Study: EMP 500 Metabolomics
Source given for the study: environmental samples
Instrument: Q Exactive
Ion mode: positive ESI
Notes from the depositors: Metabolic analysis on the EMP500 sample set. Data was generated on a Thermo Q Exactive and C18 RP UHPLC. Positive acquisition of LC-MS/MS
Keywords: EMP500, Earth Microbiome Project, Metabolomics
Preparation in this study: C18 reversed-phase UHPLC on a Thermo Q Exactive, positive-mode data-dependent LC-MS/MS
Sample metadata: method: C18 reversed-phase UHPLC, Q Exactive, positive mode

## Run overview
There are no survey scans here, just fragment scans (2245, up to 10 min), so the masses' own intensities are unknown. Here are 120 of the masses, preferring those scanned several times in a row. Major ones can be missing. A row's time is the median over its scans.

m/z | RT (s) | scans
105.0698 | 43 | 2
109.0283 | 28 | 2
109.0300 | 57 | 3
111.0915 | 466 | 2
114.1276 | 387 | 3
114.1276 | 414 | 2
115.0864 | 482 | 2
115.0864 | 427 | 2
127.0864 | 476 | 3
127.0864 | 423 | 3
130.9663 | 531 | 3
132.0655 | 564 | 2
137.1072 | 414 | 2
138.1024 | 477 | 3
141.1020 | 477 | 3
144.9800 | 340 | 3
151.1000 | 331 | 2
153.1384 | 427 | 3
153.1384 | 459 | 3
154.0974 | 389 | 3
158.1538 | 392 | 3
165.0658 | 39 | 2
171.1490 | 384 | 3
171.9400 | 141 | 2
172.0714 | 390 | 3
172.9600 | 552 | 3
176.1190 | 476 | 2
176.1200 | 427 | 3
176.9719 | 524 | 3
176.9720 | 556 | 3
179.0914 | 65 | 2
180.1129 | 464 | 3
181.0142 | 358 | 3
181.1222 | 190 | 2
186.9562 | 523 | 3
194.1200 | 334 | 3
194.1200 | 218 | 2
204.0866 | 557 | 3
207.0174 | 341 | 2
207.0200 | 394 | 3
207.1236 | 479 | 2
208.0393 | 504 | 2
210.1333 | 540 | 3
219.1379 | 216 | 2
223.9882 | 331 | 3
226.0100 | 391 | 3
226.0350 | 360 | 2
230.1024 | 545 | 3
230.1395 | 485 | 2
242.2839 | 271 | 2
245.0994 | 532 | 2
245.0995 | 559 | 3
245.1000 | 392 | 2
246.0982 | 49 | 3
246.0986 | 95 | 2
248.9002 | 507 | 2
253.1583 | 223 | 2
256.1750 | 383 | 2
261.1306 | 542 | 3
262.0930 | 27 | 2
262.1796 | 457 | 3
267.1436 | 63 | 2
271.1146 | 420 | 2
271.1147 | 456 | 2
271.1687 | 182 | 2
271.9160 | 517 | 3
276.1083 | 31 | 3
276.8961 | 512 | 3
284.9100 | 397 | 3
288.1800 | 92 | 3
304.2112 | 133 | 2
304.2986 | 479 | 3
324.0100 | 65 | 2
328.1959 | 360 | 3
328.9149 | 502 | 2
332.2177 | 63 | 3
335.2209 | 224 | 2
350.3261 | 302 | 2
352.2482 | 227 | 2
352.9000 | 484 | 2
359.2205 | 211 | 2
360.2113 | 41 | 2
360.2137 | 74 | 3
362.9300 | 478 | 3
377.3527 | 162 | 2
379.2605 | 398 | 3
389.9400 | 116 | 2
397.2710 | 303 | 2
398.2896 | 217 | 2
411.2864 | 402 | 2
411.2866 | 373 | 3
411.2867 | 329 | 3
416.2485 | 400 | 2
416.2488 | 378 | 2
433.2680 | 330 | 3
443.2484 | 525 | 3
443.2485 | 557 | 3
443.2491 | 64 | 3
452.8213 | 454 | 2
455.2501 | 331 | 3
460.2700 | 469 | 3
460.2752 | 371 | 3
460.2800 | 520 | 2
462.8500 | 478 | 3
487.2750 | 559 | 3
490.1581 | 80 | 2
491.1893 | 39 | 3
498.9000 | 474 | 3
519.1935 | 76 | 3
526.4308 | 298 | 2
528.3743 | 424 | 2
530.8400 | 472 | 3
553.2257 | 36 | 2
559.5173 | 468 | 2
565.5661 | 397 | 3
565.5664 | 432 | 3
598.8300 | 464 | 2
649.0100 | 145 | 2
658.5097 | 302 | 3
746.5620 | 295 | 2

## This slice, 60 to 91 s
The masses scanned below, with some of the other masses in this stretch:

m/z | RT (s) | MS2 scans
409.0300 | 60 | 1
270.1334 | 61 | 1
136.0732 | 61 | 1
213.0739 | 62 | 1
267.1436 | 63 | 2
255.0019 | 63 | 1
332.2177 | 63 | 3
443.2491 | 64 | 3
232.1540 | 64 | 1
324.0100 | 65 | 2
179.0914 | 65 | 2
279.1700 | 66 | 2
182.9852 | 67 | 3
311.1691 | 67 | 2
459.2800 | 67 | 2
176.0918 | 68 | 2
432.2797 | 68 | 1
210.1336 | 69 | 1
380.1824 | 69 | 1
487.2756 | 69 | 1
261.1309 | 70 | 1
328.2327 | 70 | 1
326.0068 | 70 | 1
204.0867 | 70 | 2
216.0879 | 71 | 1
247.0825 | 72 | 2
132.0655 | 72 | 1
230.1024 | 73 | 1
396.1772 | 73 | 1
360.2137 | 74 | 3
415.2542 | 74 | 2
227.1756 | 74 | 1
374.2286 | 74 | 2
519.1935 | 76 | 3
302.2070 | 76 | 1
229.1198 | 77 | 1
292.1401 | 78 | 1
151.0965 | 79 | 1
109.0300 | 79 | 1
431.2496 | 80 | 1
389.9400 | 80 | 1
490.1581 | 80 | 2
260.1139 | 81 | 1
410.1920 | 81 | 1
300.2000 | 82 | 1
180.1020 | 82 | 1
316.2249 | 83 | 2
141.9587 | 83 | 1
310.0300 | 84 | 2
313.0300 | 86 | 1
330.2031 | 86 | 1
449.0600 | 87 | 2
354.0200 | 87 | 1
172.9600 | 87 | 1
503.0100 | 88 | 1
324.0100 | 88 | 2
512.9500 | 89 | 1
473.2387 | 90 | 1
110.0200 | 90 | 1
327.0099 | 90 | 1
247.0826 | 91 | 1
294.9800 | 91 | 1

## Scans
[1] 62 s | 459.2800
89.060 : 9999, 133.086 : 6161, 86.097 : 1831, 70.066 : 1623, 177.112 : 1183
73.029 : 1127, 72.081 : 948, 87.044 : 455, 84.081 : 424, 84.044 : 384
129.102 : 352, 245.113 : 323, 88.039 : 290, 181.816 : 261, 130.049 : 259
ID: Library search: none. Ranked ion formulas (unconfirmed): C21H39N4O7+, score 0.15. Small ions: 89.060 C4H9O2+, 86.097 C5H12N+, 73.029 C3H5O2+, 72.081 C4H10N+, 70.066 C4H8N+. Often a marker: 89.060 (polyethylene glycol unit), 86.097 (leucine or isoleucine immonium), 70.066 (proline immonium); isomers are possible.

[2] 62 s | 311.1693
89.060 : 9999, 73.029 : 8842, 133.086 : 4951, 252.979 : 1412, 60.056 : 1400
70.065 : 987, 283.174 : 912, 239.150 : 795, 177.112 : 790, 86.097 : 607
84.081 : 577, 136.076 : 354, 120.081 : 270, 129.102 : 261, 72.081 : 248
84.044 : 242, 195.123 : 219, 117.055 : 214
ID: Fragments: 89.060 C4H9O2+, 73.029 C3H5O2+. Tentatively O=COCCOCCOCCOCCOCCOCCO (C13H26O8, [M+H]+). Estimated probability 0.54.
Possible structures for C13H26O8 [M+H]+ (probability):
O=COCCOCCOCCOCCOCCOCCO 54%
O=C(O)CCOCCOCCOCCOCCOCCO 5%
something else 41%

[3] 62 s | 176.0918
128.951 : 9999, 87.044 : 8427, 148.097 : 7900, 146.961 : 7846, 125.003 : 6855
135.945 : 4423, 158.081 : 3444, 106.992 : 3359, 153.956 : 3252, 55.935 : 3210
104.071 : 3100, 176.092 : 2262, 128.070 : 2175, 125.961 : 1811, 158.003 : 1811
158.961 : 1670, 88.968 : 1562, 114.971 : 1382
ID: Ion formula probably C7H14NO4+. Much of the strong signal is not assigned to this ion.

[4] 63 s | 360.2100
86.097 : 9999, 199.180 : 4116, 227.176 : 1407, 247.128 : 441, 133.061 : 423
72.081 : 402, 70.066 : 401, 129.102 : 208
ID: Likely formula C16H29N3O6 ([M+H]+, ion C16H30N3O6+). This scan alone may not settle the call. Estimated probability 0.76.

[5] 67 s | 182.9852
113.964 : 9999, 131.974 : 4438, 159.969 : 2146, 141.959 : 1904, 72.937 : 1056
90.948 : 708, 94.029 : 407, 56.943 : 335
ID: Reads as inorganic or metal-containing ion. Estimated probability 0.80.

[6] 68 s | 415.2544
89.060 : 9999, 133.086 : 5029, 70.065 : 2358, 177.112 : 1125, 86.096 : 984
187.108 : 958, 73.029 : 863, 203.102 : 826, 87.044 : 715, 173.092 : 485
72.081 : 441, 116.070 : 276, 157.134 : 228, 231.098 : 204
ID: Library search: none. Ranked ion formulas (unconfirmed): C19H35N4O6+, score 0.21. Small ions: 133.086 C6H13O3+, 89.060 C4H9O2+, 86.096 C5H12N+, 73.029 C3H5O2+, 70.065 C4H8N+. Often a marker: 133.086 (polyethylene glycol unit), 89.060 (polyethylene glycol unit), 70.065 (proline immonium); isomers are possible.

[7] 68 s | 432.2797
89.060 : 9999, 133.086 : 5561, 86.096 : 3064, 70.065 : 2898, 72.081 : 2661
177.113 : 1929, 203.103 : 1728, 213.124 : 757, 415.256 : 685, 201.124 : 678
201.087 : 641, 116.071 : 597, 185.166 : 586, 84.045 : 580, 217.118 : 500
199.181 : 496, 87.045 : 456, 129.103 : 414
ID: Composition C18H42NO10+; not identified further. Estimated probability 1.00. Likely class: Organooxygen compounds.

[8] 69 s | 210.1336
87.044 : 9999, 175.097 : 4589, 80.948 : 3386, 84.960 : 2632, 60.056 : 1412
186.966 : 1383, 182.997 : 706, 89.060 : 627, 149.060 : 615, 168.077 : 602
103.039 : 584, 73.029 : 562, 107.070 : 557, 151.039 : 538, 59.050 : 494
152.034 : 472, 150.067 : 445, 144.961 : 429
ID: Likely formula C8H16O5 ([M+NH4]+, ion C8H20NO5+). Estimated probability 0.97.
Possible structures for C8H16O5 [M+NH4]+ (probability):
2-[2-[2-(2-hydroxyethoxy)ethoxy]ethoxy]acetaldehyde, O=CCOCCOCCOCCO 9%
2-(2-hydroxyethoxy)ethyl 4-hydroxybutanoate, O=C(CCCO)OCCOCCO 9%
something else 82%

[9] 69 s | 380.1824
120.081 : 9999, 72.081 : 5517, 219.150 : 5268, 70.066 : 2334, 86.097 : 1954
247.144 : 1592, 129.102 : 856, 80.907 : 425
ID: [M+H]+ of C18H25N3O6; a weak lead is Val-Phe-Asp, CC(C)C(N)C(=O)NC(Cc1ccccc1)C(=O)NC(CC(=O)O)C(=O)O or something close to it. Estimated probability 0.63. Likely class: Polypeptides.

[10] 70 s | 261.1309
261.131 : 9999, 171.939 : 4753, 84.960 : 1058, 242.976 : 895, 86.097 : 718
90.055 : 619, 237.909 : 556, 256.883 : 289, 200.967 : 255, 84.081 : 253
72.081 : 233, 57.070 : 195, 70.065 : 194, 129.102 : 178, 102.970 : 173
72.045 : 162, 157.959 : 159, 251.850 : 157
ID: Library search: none. No formula scored well. Small ions: 90.055 C3H8NO2+, 86.097 C5H12N+, 84.081 C5H10N+. Often a marker: 86.097 (leucine or isoleucine immonium); isomers are possible.

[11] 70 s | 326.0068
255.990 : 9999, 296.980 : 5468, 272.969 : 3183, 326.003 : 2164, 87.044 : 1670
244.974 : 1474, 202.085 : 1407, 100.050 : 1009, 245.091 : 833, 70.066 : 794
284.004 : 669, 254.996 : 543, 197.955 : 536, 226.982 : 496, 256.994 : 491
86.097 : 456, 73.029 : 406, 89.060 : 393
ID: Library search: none. Ranked ion formulas (unconfirmed): C11H8N3O7S+, score 0.64. Top candidate: [M+H]+ of C11H7N3O7S. Small ions: 100.050 C3H6N3O+, 87.044 C4H7O2+, 70.066 C4H8N+.

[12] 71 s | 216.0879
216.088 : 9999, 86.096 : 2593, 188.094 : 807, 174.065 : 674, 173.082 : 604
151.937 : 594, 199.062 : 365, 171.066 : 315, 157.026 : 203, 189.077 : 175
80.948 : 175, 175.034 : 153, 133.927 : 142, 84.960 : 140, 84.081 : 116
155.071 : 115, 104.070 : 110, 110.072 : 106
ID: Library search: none. No formula scored well. Precursor loses NH3 to 199.062, CO to 188.094, HNCO to 173.082, CH3NO to 171.066. Small ions: 86.096 C5H12N+. Often a marker: 86.096 (leucine or isoleucine immonium); isomers are possible.

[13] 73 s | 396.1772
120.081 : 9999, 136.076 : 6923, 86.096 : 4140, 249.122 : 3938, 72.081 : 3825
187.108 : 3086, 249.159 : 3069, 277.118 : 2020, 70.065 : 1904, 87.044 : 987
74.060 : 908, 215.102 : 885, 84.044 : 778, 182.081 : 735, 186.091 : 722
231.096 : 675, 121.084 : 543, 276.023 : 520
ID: Likely formula C18H25N3O7 ([M+H]+, ion C18H26N3O7+). This scan alone may not settle the call. Estimated probability 0.91.
Possible structures for C18H25N3O7 [M+H]+ (probability):
Val-Asp-Tyr, CC(C)C(N)C(=O)NC(CC(=O)O)C(=O)NC(Cc1ccc(O)cc1)C(=O)O 44%
something else 56%

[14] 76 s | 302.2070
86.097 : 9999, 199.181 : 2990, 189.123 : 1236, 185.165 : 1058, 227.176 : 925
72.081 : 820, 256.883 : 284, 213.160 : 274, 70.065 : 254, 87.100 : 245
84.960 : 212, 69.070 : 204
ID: Likely formula C14H27N3O4 ([M+H]+, ion C14H28N3O4+). Estimated probability 0.98.

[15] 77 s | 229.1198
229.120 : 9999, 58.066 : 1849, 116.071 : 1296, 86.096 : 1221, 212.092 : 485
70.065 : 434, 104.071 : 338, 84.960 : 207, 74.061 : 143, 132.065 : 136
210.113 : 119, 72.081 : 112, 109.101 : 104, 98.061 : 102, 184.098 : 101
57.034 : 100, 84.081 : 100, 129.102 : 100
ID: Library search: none. No formula scored well. Small ions: 116.071 C5H10NO2+, 104.071 C4H10NO2+, 86.096 C5H12N+, 70.065 C4H8N+, 58.066 C3H8N+. Often a marker: 86.096 (leucine or isoleucine immonium), 70.065 (proline immonium); isomers are possible.

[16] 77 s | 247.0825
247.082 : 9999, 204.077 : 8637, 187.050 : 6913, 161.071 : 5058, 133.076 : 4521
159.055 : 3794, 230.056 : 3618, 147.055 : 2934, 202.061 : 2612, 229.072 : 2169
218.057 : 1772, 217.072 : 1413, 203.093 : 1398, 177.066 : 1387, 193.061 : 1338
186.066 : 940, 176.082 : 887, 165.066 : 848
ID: Composition C11H11N4O3+; not identified further. Estimated probability 1.00.

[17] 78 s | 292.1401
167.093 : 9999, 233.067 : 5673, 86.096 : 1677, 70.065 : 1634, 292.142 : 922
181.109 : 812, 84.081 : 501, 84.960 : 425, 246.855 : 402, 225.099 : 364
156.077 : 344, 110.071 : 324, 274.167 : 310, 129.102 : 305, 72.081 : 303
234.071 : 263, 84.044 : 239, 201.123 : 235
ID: Ion formula probably C12H22NO7+. This scan alone may not settle the call.

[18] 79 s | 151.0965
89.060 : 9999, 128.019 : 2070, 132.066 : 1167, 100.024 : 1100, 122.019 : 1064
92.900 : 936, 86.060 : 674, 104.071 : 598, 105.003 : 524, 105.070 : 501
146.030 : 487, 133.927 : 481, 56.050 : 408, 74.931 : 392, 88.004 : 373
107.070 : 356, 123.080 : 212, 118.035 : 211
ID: Likely formula C6H14O4 ([M+H]+, ion C6H15O4+). Estimated probability 0.97. Likely class: Organooxygen compounds.
Possible structures for C6H14O4 [M+H]+ (probability):
Triethylene glycol, OCCOCCOCCO 56%
something else 44%

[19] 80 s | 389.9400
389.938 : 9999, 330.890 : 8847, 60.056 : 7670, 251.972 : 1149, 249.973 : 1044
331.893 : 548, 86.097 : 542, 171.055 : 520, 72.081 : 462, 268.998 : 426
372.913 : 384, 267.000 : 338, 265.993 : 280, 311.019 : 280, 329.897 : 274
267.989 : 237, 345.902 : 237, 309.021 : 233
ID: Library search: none. Ranked ion formulas (unconfirmed): C13H11BrCl2N3O2+, score 0.28. Small ions: 86.097 C5H12N+, 72.081 C4H10N+.

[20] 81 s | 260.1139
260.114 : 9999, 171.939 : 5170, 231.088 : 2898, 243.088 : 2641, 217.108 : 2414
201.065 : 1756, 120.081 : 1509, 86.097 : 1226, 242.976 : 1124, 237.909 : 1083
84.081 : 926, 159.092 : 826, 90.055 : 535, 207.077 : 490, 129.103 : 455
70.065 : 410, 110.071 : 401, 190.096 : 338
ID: Ion formula probably C12H14N5O2+. Estimated probability 0.57.

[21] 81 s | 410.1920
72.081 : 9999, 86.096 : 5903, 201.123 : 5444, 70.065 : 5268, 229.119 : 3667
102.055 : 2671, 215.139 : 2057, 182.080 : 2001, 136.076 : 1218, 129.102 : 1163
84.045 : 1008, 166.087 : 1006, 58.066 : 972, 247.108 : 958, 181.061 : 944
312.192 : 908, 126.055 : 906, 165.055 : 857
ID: Likely formula C19H27N3O7 ([M+H]+, ion C19H28N3O7+). Estimated probability 0.95. Likely class: Polypeptides.
Possible structures for C19H27N3O7 [M+H]+ (probability):
Val-Glu-Tyr, CC(C)C(N)C(=O)NC(CCC(=O)O)C(=O)NC(Cc1ccc(O)cc1)C(=O)O 48%
Glu-Val-Tyr, CC(C)C(NC(=O)C(N)CCC(=O)O)C(=O)NC(Cc1ccc(O)cc1)C(=O)O 8%
something else 44%

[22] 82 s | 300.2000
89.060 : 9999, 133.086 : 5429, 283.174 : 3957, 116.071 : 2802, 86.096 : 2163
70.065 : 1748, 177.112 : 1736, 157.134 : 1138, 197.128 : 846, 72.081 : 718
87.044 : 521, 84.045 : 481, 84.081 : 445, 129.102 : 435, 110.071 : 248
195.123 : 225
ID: Composition C12H30NO7+; not identified further. Estimated probability 1.00. Likely class: Organooxygen compounds.

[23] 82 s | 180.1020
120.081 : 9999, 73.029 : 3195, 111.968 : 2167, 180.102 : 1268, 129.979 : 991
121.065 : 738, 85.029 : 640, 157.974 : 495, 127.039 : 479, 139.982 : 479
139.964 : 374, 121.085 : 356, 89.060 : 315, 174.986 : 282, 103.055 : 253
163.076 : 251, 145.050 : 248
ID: Peaks explained: 121.065 C8H9O+, 120.081 C8H10N+, 85.029 C4H5O2+, 73.029 C3H5O2+. [M+H]+ of C10H13NO2: Methyl l-phenylalaninate, COC(=O)C(N)Cc1ccccc1. Estimated probability 0.96. Likely class: Carboxylic acids and derivatives.
Possible structures for C10H13NO2 [M+H]+ (probability):
Methyl l-phenylalaninate, COC(=O)C(N)Cc1ccccc1 96%
something else 4%

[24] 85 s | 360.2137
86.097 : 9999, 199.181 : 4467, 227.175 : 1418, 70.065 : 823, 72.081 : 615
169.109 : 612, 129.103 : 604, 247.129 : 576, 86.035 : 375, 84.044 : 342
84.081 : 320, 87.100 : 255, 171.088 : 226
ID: Fragments: 199.181 C11H23N2O+, 86.097 C5H12N+. Likely formula C16H29N3O6 ([M+H]+, ion C16H30N3O6+). Estimated probability 0.98.
Possible structures for C16H29N3O6 [M+H]+ (probability):
Ile-Ile-Asp, CCC(C)C(N)C(=O)NC(C(=O)NC(CC(=O)O)C(=O)O)C(C)CC 11%
Ile-Leu-Asp, CCC(C)C(N)C(=O)NC(CC(C)C)C(=O)NC(CC(=O)O)C(=O)O 9%
Leu-Ile-Asp, CCC(C)C(NC(=O)C(N)CC(C)C)C(=O)NC(CC(=O)O)C(=O)O 8%
Leu-Leu-Asp, CC(C)CC(N)C(=O)NC(CC(C)C)C(=O)NC(CC(=O)O)C(=O)O 6%
something else 66%

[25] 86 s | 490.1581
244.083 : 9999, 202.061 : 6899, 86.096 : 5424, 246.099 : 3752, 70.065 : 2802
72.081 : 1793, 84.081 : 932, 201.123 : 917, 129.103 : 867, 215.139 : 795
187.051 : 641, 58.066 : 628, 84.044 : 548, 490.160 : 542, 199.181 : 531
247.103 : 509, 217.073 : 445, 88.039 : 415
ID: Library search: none. Ranked ion formulas (unconfirmed): C19H29N3O10P+, score 0.13. Small ions: 129.103 C6H13N2O+, 86.096 C5H12N+, 84.081 C5H10N+, 72.081 C4H10N+, 70.065 C4H8N+. Often a marker: 86.096 (leucine or isoleucine immonium), 70.065 (proline immonium); isomers are possible.

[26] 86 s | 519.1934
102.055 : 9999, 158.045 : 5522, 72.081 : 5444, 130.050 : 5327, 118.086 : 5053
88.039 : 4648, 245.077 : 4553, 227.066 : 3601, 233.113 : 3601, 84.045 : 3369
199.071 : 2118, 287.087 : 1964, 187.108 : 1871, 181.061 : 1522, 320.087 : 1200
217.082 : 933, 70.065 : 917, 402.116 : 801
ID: Likely formula C20H30N4O12 ([M+H]+, ion C20H31N4O12+). Estimated probability 0.97. Likely class: Carboxylic acids and derivatives.
Possible structures for C20H30N4O12 [M+H]+ (probability):
CC(=O)NC(CC(=O)O)C(=O)NC(CCC(=O)O)C(=O)NC(CC(=O)O)C(=O)NC(C(=O)O)C(C)C (in silico) 17%
CC(=O)NC(CC(=O)O)C(=O)NC(CCC(=O)O)C(=O)NC(C(=O)NC(CC(=O)O)C(=O)O)C(C)C 5%
CC(=O)N(C(=O)C(NC(=O)C(CCC(=O)O)NC(=O)C(N)CC(=O)O)C(C)C)C(CC(=O)O)C(=O)O 4%
something else 74%

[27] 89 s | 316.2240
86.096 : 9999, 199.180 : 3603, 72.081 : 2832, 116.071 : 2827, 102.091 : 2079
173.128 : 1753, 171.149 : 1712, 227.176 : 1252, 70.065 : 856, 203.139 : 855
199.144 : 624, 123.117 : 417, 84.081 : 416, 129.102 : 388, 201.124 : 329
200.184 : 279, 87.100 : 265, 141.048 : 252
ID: Assigned ions: 199.180 C11H23N2O+, 86.096 C5H12N+. Likely formula C15H29N3O4 ([M+H]+, ion C15H30N3O4+). Estimated probability 0.95.

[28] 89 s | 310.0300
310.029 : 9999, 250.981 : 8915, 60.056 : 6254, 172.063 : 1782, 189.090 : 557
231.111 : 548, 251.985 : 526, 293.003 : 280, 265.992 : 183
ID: Likely formula C11H12BrN5O ([M+H]+, ion C11H13BrN5O+). Estimated probability 0.98.
Possible structures for C11H12BrN5O [M+H]+ (probability):
Monobromoisophakellin, NC1=NC23CCCN2C(=O)c2[nH]cc(Br)c2C3N1 26%
monobromophakellin, NC1=NC23CCCN2C(=O)c2cc(Br)cn2C3N1 4%
something else 70%

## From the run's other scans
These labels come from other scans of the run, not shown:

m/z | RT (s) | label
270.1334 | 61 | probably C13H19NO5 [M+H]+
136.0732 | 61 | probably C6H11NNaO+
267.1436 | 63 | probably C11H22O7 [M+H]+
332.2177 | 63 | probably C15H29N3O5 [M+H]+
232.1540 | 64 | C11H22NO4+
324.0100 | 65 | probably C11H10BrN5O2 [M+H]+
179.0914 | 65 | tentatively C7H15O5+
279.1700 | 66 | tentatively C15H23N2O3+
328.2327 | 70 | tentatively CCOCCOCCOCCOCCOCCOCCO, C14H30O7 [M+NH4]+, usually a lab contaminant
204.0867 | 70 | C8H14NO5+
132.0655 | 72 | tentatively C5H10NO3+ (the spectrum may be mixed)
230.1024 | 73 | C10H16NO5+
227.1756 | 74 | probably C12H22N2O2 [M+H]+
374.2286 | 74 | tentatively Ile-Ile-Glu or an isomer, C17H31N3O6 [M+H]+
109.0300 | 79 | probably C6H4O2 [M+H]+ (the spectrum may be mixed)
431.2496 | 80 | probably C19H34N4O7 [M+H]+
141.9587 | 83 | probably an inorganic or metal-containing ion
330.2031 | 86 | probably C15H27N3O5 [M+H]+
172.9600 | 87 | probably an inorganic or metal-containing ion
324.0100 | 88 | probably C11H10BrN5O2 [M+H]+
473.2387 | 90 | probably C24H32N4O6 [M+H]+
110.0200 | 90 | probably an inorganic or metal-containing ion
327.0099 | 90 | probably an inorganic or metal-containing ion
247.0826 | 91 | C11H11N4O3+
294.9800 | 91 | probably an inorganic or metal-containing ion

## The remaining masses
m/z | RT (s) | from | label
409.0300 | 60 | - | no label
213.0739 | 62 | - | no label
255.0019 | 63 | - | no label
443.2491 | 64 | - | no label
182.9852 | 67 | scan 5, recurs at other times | probably an inorganic or metal-containing ion (perhaps background, or a peak's tail)
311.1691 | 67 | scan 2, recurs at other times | tentatively O=COCCOCCOCCOCCOCCOCCO, C13H26O8 [M+H]+, usually a lab contaminant (perhaps background, or a peak's tail)
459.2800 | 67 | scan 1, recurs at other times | no label (perhaps background, or a peak's tail)
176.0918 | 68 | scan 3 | tentatively C7H14NO4+ (the spectrum may be mixed)
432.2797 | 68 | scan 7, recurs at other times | C18H42NO10+ (perhaps background, or a peak's tail)
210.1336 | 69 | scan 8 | probably C8H16O5 [M+NH4]+
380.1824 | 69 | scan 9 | tentatively Val-Phe-Asp or an isomer, C18H25N3O6 [M+H]+
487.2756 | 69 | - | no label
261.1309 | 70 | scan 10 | no label
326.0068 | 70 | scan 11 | no label
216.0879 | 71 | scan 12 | no label
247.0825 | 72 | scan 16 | C11H11N4O3+
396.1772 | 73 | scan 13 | probably C18H25N3O7 [M+H]+
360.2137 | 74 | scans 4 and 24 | probably C16H29N3O6 [M+H]+
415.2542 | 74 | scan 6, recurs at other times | no label (perhaps background, or a peak's tail)
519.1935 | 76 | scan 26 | probably C20H30N4O12 [M+H]+
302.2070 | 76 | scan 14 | probably C14H27N3O4 [M+H]+
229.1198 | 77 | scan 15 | no label
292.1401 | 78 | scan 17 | tentatively C12H22NO7+
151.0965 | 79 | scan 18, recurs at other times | probably C6H14O4 [M+H]+ (perhaps background, or a peak's tail)
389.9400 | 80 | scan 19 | no label
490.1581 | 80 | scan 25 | no label
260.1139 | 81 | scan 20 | tentatively C12H14N5O2+
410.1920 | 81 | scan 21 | probably C19H27N3O7 [M+H]+
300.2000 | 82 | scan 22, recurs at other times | C12H30NO7+ (perhaps background, or a peak's tail)
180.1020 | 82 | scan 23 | Methyl l-phenylalaninate, C10H13NO2 [M+H]+
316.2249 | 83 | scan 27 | probably C15H29N3O4 [M+H]+
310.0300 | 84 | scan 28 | probably C11H12BrN5O [M+H]+
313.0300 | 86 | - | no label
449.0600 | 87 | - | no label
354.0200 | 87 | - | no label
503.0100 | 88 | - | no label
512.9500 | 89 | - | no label